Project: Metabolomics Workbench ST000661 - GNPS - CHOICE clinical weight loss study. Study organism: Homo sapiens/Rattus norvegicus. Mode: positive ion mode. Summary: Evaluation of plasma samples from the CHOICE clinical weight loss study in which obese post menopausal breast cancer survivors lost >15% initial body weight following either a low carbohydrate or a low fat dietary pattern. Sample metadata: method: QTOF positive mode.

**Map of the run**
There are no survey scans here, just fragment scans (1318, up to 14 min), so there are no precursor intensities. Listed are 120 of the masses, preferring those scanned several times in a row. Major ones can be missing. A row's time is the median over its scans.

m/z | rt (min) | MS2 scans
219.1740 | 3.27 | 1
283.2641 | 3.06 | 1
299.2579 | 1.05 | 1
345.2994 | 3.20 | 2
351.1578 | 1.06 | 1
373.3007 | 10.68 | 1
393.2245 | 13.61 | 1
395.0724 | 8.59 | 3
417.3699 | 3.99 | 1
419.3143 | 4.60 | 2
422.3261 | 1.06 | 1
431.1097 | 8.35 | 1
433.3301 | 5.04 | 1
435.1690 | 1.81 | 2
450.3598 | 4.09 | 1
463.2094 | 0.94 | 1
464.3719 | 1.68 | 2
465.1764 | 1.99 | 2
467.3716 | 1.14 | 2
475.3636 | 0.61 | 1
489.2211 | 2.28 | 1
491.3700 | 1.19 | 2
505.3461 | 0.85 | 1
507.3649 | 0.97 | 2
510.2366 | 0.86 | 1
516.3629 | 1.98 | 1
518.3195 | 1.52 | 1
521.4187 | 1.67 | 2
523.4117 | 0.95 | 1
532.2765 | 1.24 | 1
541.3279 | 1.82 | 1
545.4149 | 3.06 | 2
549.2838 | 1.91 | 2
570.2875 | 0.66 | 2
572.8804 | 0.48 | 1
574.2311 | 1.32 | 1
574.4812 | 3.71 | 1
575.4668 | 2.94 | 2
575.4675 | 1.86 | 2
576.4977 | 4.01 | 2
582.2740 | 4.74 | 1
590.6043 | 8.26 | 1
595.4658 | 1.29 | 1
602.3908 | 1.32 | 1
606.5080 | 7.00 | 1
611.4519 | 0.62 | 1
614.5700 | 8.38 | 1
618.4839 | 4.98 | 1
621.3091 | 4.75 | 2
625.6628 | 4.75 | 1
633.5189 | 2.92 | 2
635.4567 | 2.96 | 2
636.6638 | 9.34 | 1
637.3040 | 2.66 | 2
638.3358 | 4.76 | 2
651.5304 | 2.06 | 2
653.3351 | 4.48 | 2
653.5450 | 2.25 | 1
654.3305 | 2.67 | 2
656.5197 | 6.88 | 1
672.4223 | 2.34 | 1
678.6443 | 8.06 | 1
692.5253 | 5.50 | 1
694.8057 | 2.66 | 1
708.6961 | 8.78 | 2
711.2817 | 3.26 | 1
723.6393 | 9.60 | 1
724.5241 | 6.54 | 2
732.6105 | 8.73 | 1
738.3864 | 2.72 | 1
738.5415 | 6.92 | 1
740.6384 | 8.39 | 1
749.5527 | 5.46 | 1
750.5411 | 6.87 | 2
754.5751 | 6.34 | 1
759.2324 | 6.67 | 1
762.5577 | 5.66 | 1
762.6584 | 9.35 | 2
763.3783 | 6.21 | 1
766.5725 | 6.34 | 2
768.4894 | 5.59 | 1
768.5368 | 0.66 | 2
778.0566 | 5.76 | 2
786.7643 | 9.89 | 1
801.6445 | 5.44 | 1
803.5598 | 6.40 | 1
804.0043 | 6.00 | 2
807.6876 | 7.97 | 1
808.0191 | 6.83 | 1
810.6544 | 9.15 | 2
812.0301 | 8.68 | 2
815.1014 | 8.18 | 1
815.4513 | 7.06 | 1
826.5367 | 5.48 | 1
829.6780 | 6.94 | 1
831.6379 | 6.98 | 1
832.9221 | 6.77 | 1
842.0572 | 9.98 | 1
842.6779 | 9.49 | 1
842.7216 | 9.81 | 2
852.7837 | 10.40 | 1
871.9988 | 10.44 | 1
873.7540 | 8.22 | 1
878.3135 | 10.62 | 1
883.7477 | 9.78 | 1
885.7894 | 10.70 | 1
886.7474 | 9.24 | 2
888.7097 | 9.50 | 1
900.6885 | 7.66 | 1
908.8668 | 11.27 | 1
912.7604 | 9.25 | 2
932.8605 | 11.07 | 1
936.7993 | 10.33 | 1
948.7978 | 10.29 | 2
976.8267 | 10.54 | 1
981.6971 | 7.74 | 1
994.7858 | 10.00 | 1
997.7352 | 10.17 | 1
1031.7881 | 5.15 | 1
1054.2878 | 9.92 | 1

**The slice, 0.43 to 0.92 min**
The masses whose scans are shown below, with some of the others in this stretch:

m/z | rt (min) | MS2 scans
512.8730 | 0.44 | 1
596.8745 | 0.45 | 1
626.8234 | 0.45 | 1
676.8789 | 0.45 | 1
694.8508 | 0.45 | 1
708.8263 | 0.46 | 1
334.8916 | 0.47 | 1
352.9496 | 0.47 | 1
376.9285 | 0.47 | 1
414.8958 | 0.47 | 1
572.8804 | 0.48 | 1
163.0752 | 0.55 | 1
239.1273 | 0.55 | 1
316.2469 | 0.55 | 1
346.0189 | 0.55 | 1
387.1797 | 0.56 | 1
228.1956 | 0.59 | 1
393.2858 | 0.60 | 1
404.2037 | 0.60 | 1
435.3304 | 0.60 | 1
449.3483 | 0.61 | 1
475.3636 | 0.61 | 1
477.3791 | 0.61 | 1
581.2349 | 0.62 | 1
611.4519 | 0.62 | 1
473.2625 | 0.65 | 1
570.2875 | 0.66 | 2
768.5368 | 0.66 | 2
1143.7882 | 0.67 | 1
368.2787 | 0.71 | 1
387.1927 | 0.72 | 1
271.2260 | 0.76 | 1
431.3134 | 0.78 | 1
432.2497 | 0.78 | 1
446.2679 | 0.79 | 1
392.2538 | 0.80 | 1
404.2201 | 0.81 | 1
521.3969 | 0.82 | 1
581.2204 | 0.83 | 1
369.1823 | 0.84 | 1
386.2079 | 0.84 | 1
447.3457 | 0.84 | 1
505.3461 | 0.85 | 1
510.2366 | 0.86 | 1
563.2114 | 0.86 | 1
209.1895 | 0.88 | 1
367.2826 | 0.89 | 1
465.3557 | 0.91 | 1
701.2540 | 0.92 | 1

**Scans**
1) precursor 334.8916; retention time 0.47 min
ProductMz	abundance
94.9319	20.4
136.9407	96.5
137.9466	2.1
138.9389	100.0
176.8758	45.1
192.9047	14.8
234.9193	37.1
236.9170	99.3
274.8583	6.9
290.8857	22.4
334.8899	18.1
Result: Reads as inorganic or metal-containing ion.

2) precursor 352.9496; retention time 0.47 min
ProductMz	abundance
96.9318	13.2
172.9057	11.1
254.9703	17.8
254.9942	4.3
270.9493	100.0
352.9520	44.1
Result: Reads as inorganic or metal-containing ion.

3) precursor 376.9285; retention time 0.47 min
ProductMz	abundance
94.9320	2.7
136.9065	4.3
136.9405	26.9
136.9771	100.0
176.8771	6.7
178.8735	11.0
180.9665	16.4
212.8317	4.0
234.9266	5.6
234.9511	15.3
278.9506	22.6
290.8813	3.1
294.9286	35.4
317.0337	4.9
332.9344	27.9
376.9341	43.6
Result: Reads as inorganic or metal-containing ion.

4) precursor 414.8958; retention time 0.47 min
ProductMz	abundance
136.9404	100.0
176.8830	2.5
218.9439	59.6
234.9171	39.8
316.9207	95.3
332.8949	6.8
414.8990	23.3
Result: Reads as inorganic or metal-containing ion.

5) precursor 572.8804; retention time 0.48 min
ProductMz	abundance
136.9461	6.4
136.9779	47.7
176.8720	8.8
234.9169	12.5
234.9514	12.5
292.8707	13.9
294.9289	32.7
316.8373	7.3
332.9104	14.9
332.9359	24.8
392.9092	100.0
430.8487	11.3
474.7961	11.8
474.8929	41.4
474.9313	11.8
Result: Reads as inorganic or metal-containing ion.

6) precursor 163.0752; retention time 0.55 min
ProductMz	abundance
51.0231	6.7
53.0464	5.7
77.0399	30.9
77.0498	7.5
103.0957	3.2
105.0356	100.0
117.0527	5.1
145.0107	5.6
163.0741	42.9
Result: The ion is C10H11O2+. Possibly formed in the source. Much of the strong signal is not assigned to this ion.

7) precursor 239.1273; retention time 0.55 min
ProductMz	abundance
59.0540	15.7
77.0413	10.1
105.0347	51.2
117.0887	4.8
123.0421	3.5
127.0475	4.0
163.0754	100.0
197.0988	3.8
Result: Likely formula C13H18O4 ([M+H]+, ion C13H19O4+). Likely class: Benzene and substituted derivatives. A better scan would help confirm this.
Annotated peaks: 163.0754: C10H11O2+ (C3H8O2 lost)

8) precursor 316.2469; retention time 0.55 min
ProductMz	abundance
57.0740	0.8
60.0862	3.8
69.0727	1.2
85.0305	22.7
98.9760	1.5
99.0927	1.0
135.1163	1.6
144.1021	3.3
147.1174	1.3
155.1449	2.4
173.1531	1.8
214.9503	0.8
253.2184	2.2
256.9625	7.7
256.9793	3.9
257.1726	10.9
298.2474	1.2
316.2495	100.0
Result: The ion is C17H34NO4+.

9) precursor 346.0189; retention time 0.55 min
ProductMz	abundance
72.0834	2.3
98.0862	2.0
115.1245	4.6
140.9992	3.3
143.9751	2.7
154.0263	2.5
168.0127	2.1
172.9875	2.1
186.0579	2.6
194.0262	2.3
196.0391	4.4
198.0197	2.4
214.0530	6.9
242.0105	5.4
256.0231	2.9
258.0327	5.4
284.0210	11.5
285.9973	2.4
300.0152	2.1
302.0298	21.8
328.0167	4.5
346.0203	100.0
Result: Reads as metal adduct ion.

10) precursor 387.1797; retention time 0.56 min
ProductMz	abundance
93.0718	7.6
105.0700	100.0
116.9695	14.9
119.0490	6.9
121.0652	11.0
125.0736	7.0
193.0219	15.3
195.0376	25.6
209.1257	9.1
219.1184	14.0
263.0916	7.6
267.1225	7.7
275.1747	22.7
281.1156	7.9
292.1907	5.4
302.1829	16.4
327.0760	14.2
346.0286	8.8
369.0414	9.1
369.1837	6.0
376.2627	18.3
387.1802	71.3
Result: [M+H]+ of C22H26O6; a weak lead is Cc1ccc(C2OC3COC(c4ccc(C)cc4)OC3C(C(O)CO)O2)cc1 or something close to it.

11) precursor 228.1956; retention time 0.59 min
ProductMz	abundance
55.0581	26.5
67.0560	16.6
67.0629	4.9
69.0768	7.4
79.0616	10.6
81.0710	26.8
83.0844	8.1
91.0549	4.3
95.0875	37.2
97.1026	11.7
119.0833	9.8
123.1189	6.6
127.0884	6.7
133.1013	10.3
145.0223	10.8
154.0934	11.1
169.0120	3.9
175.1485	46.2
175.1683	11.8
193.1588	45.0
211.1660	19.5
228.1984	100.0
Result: Neutral losses: H2O + NH3 to 193.1588.

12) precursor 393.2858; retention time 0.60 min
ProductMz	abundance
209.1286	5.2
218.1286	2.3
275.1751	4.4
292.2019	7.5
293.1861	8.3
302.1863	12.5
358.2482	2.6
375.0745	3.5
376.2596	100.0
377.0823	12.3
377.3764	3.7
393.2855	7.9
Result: Tentatively CC(C)(C)C(=O)Nc1cc(NC(=O)C(C)(C)C)cc(NC(=O)C(C)(C)C)c1 (C21H33N3O3, [M+NH4]+).
Chance of each structure for C21H33N3O3 [M+NH4]+: CC(C)(C)C(=O)Nc1cc(NC(=O)C(C)(C)C)cc(NC(=O)C(C)(C)C)c1 (64%) | N-[3,5-bis(2-methylbutanoylamino)phenyl]-2-methylbutanamide, CCC(C)C(=O)Nc1cc(NC(=O)C(C)CC)cc(NC(=O)C(C)CC)c1 (5%) | other (31%)
Annotated peaks: 209.1286: C11H17N2O2+ | 275.1751: C16H23N2O2+ | 292.2019: C16H26N3O2+ | 293.1861: C16H25N2O3+ | 376.2596: C21H34N3O3+ (NH3 lost) | 393.2855: C21H37N4O3+ (precursor)

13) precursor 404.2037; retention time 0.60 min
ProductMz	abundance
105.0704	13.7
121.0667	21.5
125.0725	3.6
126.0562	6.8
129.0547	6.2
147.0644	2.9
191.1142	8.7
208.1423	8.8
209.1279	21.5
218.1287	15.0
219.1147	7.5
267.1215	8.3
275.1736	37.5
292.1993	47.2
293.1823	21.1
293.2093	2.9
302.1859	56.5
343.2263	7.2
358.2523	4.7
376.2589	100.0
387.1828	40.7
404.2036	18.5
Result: Best ion formula, uncertain: C22H30NO6+. A better scan would help confirm this.

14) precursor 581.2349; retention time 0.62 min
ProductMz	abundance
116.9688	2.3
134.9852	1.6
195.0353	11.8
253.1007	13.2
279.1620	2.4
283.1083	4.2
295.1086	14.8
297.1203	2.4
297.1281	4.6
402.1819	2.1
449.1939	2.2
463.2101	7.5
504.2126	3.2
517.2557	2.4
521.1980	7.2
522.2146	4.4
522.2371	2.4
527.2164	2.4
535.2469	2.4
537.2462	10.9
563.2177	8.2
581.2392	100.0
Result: Best ion formula, uncertain: C33H33N4O6+.
Annotated peaks: 253.1007: C20H13+ | 283.1083: C16H15N2O3+ | 295.1086: C17H15N2O3+ | 297.1203: C12H17N4O5+ | 297.1281: C22H17O+ | 402.1819: C24H24N3O3+ | 449.1939: C25H27N3O5+• | 504.2126: C28H30N3O6+ (C5H3N lost) | 522.2146: C32H30N2O5+• | 522.2371: C32H32N3O4+ (CHNO2 lost) | 527.2164: C31H31N2O6+ (C2H2N2 lost) | 581.2392: C33H33N4O6+ (precursor)

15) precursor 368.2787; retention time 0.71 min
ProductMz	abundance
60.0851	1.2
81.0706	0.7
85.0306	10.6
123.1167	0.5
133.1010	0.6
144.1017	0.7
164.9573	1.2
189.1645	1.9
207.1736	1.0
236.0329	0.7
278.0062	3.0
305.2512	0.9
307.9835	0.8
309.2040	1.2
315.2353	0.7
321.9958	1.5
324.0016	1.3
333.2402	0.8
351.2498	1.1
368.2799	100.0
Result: The ion is C21H38NO4+.

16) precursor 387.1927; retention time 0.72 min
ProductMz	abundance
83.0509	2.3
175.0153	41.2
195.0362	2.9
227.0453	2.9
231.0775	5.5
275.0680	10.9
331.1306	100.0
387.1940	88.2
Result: Formula candidates: C19H32O6P+ 0.41. Neutral losses: C4H8 to 331.1306.

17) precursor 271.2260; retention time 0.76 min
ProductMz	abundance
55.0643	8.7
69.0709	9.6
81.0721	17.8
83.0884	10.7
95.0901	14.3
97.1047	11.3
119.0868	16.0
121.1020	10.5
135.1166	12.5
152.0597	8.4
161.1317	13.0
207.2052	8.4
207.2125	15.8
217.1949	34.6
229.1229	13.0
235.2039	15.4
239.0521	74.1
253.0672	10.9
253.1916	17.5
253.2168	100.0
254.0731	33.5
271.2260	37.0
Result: The ion is C16H31O3+.

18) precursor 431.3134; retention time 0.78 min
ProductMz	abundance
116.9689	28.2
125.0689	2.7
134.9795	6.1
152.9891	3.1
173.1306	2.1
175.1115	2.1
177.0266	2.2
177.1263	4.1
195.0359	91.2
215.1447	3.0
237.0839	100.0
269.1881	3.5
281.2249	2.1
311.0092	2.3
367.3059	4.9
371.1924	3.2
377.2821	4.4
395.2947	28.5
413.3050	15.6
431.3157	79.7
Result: Best ion formula, uncertain: C27H43O4+. Much of the strong signal is not assigned to this ion.

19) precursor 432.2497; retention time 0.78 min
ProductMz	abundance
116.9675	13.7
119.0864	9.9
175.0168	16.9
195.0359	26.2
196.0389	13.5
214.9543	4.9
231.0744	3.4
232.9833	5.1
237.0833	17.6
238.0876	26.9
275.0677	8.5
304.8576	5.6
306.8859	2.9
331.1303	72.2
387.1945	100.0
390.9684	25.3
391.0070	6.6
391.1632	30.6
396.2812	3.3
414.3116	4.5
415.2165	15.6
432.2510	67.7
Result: Neutral losses: C2H7N to 387.1945. By mass alone: 119.0864 C9H11+.

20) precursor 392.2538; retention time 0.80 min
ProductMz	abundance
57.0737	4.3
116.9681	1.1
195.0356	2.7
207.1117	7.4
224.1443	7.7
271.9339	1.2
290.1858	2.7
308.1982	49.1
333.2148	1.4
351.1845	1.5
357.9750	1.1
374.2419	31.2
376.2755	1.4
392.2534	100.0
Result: Likely formula C21H33N3O4 ([M+H]+, ion C21H34N3O4+). Likely class: Benzene and substituted derivatives. A better scan would help confirm this.
Annotated peaks: 290.1858: C16H24N3O2+ | 308.1982: C16H26N3O3+ (C5H8O lost) | 392.2534: C21H34N3O4+ (precursor)

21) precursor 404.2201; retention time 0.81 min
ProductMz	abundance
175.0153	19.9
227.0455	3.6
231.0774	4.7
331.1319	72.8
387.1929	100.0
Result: Reads as metal adduct ion.

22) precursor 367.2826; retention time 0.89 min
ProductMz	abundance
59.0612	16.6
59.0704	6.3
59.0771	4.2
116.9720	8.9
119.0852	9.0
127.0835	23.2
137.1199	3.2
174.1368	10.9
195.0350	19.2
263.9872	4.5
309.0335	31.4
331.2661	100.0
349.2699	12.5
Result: Best ion formula, uncertain: C22H39O4+. A better scan would help confirm this.

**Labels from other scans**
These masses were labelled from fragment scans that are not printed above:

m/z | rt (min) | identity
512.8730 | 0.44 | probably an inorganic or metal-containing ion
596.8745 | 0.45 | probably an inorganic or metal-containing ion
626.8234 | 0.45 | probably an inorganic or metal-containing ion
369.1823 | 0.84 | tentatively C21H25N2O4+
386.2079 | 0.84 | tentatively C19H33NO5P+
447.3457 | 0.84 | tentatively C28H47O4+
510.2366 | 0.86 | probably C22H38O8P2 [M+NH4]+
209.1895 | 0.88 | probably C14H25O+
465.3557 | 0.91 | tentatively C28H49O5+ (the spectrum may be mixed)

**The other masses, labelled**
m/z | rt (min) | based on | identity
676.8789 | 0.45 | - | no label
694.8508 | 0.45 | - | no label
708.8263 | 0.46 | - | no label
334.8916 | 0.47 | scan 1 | probably an inorganic or metal-containing ion
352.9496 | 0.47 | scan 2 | probably an inorganic or metal-containing ion
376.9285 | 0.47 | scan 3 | probably an inorganic or metal-containing ion
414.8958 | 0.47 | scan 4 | probably an inorganic or metal-containing ion
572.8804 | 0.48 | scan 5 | probably an inorganic or metal-containing ion
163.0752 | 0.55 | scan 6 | probably C10H11O2+ (the spectrum may be mixed)
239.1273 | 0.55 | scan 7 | probably C13H18O4 [M+H]+
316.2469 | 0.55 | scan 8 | probably C17H34NO4+
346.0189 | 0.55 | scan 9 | probably a metal adduct ion
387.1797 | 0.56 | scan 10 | tentatively Cc1ccc(C2OC3COC(c4ccc(C)cc4)OC3C(C(O)CO)O2)cc1 or an isomer, C22H26O6 [M+H]+
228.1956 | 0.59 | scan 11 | no label
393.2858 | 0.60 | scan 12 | tentatively CC(C)(C)C(=O)Nc1cc(NC(=O)C(C)(C)C)cc(NC(=O)C(C)(C)C)c1, C21H33N3O3 [M+NH4]+, usually a lab contaminant
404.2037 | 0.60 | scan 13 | tentatively C22H30NO6+
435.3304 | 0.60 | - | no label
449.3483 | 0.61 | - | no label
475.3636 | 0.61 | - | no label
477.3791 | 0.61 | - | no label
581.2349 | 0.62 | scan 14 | tentatively C33H33N4O6+
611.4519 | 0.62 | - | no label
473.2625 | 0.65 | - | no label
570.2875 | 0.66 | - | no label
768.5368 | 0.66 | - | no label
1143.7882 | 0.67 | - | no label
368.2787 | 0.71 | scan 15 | probably C21H38NO4+
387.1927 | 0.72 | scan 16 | no label
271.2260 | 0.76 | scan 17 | probably C16H31O3+
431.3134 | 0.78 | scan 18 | tentatively C27H43O4+ (the spectrum may be mixed)
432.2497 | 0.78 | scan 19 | no label
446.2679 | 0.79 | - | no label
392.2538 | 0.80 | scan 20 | probably C21H33N3O4 [M+H]+
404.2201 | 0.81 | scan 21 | probably a metal adduct ion
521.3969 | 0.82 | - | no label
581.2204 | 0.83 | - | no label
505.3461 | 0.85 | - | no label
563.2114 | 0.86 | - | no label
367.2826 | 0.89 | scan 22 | tentatively C22H39O4+
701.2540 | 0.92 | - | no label